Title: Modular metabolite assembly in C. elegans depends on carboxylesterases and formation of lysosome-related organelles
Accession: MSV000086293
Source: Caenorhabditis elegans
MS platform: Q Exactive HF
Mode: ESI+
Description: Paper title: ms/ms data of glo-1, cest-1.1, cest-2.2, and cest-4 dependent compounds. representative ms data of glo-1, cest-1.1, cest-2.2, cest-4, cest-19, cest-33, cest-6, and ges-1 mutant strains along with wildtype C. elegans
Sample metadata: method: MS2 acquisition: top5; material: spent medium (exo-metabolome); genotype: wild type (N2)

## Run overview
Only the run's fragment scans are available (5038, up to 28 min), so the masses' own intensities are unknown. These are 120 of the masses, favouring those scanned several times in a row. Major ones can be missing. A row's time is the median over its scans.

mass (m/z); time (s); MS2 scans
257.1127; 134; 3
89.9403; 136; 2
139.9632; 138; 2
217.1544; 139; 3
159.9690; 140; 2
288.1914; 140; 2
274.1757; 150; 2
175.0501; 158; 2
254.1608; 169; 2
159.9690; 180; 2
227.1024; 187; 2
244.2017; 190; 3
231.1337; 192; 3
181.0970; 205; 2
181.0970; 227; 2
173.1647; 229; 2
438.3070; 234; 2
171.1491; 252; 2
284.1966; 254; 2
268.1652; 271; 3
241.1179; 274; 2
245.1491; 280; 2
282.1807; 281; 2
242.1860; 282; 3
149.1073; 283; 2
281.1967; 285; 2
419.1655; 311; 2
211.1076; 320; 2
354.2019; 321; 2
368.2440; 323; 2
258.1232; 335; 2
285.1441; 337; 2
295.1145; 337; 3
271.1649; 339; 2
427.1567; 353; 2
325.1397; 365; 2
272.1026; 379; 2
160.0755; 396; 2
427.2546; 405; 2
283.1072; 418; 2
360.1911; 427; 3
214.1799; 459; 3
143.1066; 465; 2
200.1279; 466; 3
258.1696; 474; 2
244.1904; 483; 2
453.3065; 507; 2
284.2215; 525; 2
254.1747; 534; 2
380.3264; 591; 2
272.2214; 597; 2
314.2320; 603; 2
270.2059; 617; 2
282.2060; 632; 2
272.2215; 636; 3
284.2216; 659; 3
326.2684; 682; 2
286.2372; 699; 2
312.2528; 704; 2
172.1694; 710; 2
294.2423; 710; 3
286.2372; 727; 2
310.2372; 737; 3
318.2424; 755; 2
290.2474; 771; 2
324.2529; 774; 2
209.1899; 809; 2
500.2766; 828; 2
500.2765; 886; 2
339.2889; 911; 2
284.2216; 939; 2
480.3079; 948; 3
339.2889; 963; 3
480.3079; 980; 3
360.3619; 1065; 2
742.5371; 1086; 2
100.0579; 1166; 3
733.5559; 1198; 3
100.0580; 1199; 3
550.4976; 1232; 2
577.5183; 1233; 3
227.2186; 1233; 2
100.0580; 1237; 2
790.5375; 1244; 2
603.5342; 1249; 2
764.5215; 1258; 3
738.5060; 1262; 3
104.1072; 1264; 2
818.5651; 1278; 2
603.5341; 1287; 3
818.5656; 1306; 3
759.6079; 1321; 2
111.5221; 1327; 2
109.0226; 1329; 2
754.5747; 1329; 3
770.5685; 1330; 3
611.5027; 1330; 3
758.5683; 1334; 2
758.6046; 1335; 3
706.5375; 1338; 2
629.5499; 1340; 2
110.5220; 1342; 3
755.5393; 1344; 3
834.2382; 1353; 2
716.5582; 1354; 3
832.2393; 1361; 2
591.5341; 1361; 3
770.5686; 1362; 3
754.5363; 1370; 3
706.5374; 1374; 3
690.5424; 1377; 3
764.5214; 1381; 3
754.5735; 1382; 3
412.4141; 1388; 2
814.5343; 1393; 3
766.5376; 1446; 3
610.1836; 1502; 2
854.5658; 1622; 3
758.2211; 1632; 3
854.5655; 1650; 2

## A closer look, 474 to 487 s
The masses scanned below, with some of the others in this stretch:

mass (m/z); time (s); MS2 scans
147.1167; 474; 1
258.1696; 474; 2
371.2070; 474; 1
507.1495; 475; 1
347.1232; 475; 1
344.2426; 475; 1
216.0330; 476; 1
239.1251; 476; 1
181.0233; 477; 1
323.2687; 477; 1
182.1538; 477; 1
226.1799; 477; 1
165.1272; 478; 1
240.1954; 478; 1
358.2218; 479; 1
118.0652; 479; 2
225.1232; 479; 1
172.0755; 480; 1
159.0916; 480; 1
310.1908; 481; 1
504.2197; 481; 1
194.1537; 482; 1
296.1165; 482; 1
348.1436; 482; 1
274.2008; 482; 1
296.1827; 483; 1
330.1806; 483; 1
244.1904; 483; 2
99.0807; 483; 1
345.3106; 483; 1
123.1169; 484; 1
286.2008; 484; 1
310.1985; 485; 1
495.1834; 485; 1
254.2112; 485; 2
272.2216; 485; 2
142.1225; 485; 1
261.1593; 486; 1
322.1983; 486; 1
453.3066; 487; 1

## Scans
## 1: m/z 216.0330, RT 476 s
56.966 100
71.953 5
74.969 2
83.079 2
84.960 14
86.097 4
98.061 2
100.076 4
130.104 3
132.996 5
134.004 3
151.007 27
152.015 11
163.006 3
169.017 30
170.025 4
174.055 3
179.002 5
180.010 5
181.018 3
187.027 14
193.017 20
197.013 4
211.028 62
Likely calcium adduct ion: CaC10H10NO2+.

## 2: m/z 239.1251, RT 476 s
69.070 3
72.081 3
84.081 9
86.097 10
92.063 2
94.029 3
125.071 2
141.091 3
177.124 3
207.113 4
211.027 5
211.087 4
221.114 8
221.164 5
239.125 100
Mass differences fit H2O to 221.114. Low-mass fragments fit 141.091 C8H13O2+, 72.081 C4H10N+, 69.070 C5H9+. Formula: undetermined. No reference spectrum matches.

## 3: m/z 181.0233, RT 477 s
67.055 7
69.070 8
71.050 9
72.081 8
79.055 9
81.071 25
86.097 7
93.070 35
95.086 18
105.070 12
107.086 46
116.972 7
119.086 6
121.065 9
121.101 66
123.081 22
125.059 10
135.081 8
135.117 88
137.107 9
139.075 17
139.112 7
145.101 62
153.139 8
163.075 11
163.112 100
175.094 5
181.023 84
Formula: undetermined. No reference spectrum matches.

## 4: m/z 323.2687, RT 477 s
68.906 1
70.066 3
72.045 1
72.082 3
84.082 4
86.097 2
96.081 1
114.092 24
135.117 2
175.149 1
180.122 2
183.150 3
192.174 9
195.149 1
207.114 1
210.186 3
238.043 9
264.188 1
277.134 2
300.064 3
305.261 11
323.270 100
Best ion formula, uncertain: C19H35N2O2+.
Peak assignments:
m/z 70.066 C4H8N+
m/z 72.045 C3H6NO+
m/z 72.082 C4H10N+
m/z 84.082 C5H10N+
m/z 86.097 C5H12N+
m/z 96.081 C6H10N+
m/z 114.092 C6H12NO+
m/z 135.117 C10H15+ (loss of C9H20N2O2)
m/z 175.149 C13H19+ (loss of C6H16N2O2)
m/z 183.150 C10H19N2O+ (loss of C9H16O)
m/z 192.174 C13H22N+ (loss of C6H13NO2)
m/z 195.149 C11H19N2O+ (loss of C8H16O)
m/z 210.186 C13H24NO+ (loss of C6H11NO)
m/z 323.270 precursor

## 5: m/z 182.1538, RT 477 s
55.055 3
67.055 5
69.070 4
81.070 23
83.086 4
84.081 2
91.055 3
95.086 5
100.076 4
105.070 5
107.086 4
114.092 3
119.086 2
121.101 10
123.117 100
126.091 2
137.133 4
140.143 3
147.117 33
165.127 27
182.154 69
Composition C11H20NO+; not identified further.
Peak assignments:
m/z 67.055 C5H7+ (loss of C6H13NO)
m/z 69.070 C5H9+ (loss of C6H11NO)
m/z 81.070 C6H9+ (loss of C5H11NO)
m/z 95.086 C7H11+ (loss of C4H9NO)
m/z 100.076 C5H10NO+ (loss of C6H10)
m/z 105.070 C8H9+
m/z 121.101 C9H13+ (loss of C2H7NO)
m/z 123.117 C9H15+ (loss of C2H5NO)
m/z 137.133 C10H17+ (loss of CH3NO)
m/z 147.117 C11H15+ (loss of H2O + NH3)
m/z 165.127 C11H17O+ (loss of NH3)
m/z 182.154 precursor

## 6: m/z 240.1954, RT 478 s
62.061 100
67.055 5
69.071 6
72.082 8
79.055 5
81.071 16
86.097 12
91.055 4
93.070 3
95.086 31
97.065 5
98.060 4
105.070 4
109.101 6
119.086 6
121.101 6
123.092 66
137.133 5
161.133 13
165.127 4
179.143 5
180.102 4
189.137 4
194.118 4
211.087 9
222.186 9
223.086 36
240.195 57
Lipid: NAE 12:2 (C14H25NO2, [M+H]+).
Peak assignments:
m/z 62.061 C2H8NO+ (loss of C12H18O)
m/z 67.055 C5H7+ (loss of C9H19NO2)
m/z 69.071 C5H9+ (loss of C9H17NO2)
m/z 72.082 C4H10N+ (loss of C10H16O2)
m/z 79.055 C6H7+ (loss of C8H19NO2)
m/z 81.071 C6H9+ (loss of C8H17NO2)
m/z 95.086 C7H11+ (loss of C7H15NO2)
m/z 97.065 C6H9O+ (loss of C8H17NO)
m/z 109.101 C8H13+ (loss of C6H13NO2)
m/z 119.086 C9H11+
m/z 121.101 C9H13+ (loss of C5H13NO2)
m/z 137.133 C10H17+ (loss of C4H9NO2)
m/z 161.133 C12H17+
m/z 179.143 C12H19O+ (loss of C2H7NO)
m/z 222.186 C14H24NO+ (loss of H2O)
m/z 240.195 precursor

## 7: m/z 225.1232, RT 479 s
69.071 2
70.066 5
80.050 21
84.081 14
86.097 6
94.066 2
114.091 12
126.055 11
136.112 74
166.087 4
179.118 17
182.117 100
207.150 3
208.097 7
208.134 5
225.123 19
C11H17N2O3+; most likely C11H16N2O3 as [M+H]+. No structure assigned. Class: Carboxylic acids and derivatives.
Peak assignments:
m/z 70.066 C4H8N+ (loss of C7H9NO3)
m/z 80.050 C5H6N+ (loss of C6H11NO3)
m/z 84.081 C5H10N+ (loss of C6H7NO3)
m/z 86.097 C5H12N+ (loss of C6H5NO3)
m/z 114.091 C6H12NO+ (loss of C5H5NO2)
m/z 126.055 C6H8NO2+ (loss of C5H9NO)
m/z 136.112 C9H14N+ (loss of C2H3NO3)
m/z 179.118 C10H15N2O+ (loss of CH2O2)
m/z 182.117 C10H16NO2+ (loss of HNCO)
m/z 208.097 C11H14NO3+ (loss of NH3)
m/z 225.123 precursor

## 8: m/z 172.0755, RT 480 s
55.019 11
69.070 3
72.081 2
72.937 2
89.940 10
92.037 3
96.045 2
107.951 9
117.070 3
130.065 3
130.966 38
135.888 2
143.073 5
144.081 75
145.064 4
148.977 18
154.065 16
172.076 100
Composition C11H10NO+; not identified further.
Peak assignments:
m/z 55.019 C3H3O+ (loss of C8H7N)
m/z 130.065 C9H8N+ (loss of C2H2O)
m/z 144.081 C10H10N+ (loss of CO)
m/z 154.065 C11H8N+ (loss of H2O)
m/z 172.076 precursor

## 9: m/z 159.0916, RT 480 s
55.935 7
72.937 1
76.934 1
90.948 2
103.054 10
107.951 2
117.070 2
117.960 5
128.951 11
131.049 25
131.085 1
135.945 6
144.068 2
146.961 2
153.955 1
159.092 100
Composition C10H11N2+; not identified further. This ion alone may not settle the call.

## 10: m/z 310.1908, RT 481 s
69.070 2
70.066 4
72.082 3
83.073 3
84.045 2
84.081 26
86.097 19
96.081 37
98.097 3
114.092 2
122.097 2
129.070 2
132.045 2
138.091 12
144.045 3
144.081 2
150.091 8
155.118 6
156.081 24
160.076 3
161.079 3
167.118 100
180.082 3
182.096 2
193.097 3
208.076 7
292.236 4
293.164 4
Best ion formula, uncertain: C19H24N3O+.
Peak assignments:
m/z 70.066 C4H8N+
m/z 84.081 C5H10N+
m/z 86.097 C5H12N+
m/z 96.081 C6H10N+
m/z 138.091 C8H12NO+ (loss of C11H12N2)
m/z 150.091 C9H12NO+ (loss of C10H12N2)
m/z 155.118 C8H15N2O+ (loss of C11H9N)
m/z 156.081 C11H10N+ (loss of C8H14N2O)
m/z 167.118 C9H15N2O+ (loss of C10H9N)
m/z 208.076 C14H10NO+ (loss of C5H14N2)

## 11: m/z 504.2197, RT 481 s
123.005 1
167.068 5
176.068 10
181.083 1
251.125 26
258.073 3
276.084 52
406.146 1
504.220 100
Formula: undetermined. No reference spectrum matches.

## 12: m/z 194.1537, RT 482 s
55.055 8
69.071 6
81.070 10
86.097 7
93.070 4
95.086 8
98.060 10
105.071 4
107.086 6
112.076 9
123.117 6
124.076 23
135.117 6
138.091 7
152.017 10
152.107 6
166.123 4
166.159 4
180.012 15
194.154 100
Composition C12H20NO+; not identified further.
Peak assignments:
m/z 55.055 C4H7+ (loss of C8H13NO)
m/z 69.071 C5H9+ (loss of C7H11NO)
m/z 81.070 C6H9+ (loss of C6H11NO)
m/z 86.097 C5H12N+ (loss of C7H8O)
m/z 93.070 C7H9+ (loss of C5H11NO)
m/z 95.086 C7H11+ (loss of C5H9NO)
m/z 98.060 C5H8NO+ (loss of C7H12)
m/z 105.071 C8H9+ (loss of C4H11NO)
m/z 107.086 C8H11+ (loss of C4H9NO)
m/z 112.076 C6H10NO+ (loss of C6H10)
m/z 123.117 C9H15+ (loss of C3H5NO)
m/z 124.076 C7H10NO+ (loss of C5H10)
m/z 135.117 C10H15+ (loss of C2H5NO)
m/z 138.091 C8H12NO+ (loss of C4H8)
m/z 152.107 C9H14NO+ (loss of C3H6)
m/z 166.123 C10H16NO+ (loss of C2H4)
m/z 166.159 C11H20N+ (loss of CO)
m/z 194.154 precursor

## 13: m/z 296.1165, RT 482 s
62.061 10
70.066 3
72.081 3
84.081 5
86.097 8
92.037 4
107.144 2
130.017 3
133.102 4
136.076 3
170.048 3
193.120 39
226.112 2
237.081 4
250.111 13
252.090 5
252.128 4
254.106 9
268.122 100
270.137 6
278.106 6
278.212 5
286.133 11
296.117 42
Mass differences fit CO to 268.122, CH2O2 to 250.111. Low-mass fragments fit 86.097 C5H12N+, 62.061 C2H8NO+. Formula: undetermined. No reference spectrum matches.

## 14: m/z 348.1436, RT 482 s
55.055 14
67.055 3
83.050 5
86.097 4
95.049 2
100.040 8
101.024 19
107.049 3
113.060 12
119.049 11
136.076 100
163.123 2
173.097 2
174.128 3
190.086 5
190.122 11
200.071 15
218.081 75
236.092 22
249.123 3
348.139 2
Best ion formula, uncertain: C18H22NO6+.
Peak assignments:
m/z 55.055 C4H7+
m/z 83.050 C5H7O+
m/z 100.040 C4H6NO2+
m/z 101.024 C4H5O3+
m/z 113.060 C6H9O2+
m/z 119.049 C8H7O+
m/z 136.076 C8H10NO+
m/z 190.086 C11H12NO2+ (loss of C7H10O4)
m/z 190.122 C12H16NO+ (loss of C6H6O5)
m/z 200.071 C12H10NO2+ (loss of C6H12O4)
m/z 218.081 C12H12NO3+ (loss of C6H10O3)
m/z 236.092 C12H14NO4+ (loss of C6H8O2)

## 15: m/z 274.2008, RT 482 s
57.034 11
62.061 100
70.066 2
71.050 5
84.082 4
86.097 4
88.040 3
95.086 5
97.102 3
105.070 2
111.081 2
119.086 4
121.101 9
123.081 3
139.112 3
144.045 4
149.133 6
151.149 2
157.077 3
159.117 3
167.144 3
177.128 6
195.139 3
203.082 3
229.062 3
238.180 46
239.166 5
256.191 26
C14H28NO4+; most likely C14H27NO4 as [M+H]+. No structure assigned.
Peak assignments:
m/z 57.034 C3H5O+
m/z 62.061 C2H8NO+
m/z 71.050 C4H7O+
m/z 84.082 C5H10N+ (loss of C9H18O4)
m/z 95.086 C7H11+ (loss of C7H17NO4)
m/z 119.086 C9H11+
m/z 121.101 C9H13+
m/z 149.133 C11H17+
m/z 177.128 C12H17O+
m/z 238.180 C14H24NO2+ (loss of 2 H2O)
m/z 239.166 C14H23O3+ (loss of H2O + NH3)
m/z 256.191 C14H26NO3+ (loss of H2O)

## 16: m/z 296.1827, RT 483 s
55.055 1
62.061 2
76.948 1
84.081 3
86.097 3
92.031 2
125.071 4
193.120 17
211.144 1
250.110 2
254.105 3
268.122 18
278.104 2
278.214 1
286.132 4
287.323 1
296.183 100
Elutes with scan 15, and the two masses fit one molecule, C14H27NO4, as [M+H]+ there and [M+Na]+ here. So this ion is probably C14H27NNaO4+.

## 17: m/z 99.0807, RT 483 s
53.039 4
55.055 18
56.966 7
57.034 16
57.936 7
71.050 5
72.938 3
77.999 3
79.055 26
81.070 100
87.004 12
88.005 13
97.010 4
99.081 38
C6H11O+; most likely C6H10O as [M+H]+. No structure assigned.
Candidates for C6H10O [M+H]+, with the chance of each:
Cyclohexanone, O=C1CCCCC1 10%
something else 90%
Peak assignments:
m/z 53.039 C4H5+ (loss of C2H6O)
m/z 55.055 C4H7+ (loss of C2H4O)
m/z 57.034 C3H5O+ (loss of C3H6)
m/z 71.050 C4H7O+ (loss of C2H4)
m/z 81.070 C6H9+ (loss of H2O)
m/z 99.081 precursor

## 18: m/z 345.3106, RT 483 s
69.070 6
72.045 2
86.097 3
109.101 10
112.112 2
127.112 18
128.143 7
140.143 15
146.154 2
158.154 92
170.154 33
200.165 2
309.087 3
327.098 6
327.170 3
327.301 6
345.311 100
Best ion formula, uncertain: C19H41N2O3+.
Peak assignments:
m/z 69.070 C5H9+
m/z 109.101 C8H13+
m/z 127.112 C8H15O+
m/z 128.143 C8H18N+
m/z 140.143 C9H18N+
m/z 158.154 C9H20NO+ (loss of C10H21NO2)
m/z 170.154 C10H20NO+ (loss of C9H21NO2)
m/z 327.301 C19H39N2O2+ (loss of H2O)
m/z 345.311 precursor

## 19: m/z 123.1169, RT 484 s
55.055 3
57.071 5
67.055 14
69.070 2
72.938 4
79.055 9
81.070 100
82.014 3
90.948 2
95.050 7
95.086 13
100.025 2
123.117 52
Composition C9H15+; not identified further.
Peak assignments:
m/z 57.071 C4H9+ (loss of C5H6)
m/z 67.055 C5H7+ (loss of C4H8)
m/z 79.055 C6H7+ (loss of C3H8)
m/z 81.070 C6H9+ (loss of C3H6)
m/z 95.086 C7H11+ (loss of C2H4)
m/z 123.117 precursor

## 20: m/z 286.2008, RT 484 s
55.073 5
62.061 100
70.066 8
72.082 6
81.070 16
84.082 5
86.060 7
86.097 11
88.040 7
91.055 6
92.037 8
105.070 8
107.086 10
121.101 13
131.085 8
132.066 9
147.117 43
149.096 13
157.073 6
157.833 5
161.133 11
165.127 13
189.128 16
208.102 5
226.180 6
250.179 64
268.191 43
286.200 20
Composition C15H28NO4+; not identified further.
Peak assignments:
m/z 62.061 C2H8NO+
m/z 70.066 C4H8N+
m/z 72.082 C4H10N+
m/z 81.070 C6H9+
m/z 84.082 C5H10N+
m/z 86.060 C4H8NO+
m/z 86.097 C5H12N+
m/z 88.040 C3H6NO2+ (loss of C12H22O2)
m/z 91.055 C7H7+
m/z 105.070 C8H9+
m/z 107.086 C8H11+ (loss of C7H17NO4)
m/z 121.101 C9H13+ (loss of C6H15NO4)
m/z 131.085 C10H11+
m/z 132.066 C5H10NO3+ (loss of C10H18O)
m/z 147.117 C11H15+
m/z 149.096 C10H13O+
m/z 161.133 C12H17+
m/z 165.127 C11H17O+ (loss of C4H11NO3)
m/z 189.128 C13H17O+
m/z 268.191 C15H26NO3+ (loss of H2O)
m/z 286.200 precursor

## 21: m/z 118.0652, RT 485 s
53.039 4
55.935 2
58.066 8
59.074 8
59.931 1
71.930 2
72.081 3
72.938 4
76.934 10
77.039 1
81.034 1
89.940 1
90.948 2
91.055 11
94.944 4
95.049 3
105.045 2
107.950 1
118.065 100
Composition C8H8N+; not identified further.

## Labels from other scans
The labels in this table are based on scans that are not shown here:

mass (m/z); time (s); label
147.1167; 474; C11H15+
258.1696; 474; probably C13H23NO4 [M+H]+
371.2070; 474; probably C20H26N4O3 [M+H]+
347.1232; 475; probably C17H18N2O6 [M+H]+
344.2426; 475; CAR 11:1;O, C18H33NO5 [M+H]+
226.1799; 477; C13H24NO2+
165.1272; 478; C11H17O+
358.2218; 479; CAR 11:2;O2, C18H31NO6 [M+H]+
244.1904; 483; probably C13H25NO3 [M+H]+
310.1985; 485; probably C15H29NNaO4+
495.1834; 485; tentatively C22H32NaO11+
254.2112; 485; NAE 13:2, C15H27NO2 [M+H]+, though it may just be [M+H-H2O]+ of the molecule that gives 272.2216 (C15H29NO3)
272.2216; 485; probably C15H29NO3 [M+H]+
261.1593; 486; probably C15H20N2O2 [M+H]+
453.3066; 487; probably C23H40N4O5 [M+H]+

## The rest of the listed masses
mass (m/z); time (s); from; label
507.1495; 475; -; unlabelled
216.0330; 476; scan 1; probably a calcium adduct ion
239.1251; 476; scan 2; unlabelled
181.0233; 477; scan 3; unlabelled
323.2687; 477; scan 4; tentatively C19H35N2O2+
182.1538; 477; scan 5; C11H20NO+
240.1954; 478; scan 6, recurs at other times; NAE 12:2, C14H25NO2 [M+H]+ (perhaps background, or a peak's tail)
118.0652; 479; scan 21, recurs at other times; probably C8H8N+ (perhaps background, or a peak's tail)
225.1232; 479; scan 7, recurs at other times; probably C11H16N2O3 [M+H]+ (perhaps background, or a peak's tail)
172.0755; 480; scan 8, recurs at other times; C11H10NO+ (perhaps background, or a peak's tail)
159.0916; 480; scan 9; probably C10H11N2+
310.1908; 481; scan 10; tentatively C19H24N3O+
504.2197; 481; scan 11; unlabelled
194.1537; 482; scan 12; C12H20NO+
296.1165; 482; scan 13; unlabelled
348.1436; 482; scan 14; tentatively C18H22NO6+
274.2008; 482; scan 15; probably C14H27NO4 [M+H]+
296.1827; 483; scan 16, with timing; probably [M+Na]+ of the molecule that gives 274.2008 (C14H27NO4)
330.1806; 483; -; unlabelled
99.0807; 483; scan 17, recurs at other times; probably C6H10O [M+H]+ (perhaps background, or a peak's tail)
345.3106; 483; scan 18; tentatively C19H41N2O3+
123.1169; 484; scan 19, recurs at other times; C9H15+ (perhaps background, or a peak's tail)
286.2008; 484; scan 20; C15H28NO4+
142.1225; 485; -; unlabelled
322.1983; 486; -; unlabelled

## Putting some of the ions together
- At 482 s, 2 masses probably come from one molecule, C14H27NO4: 274.2008 [M+H]+ and 296.1827 [M+Na]+.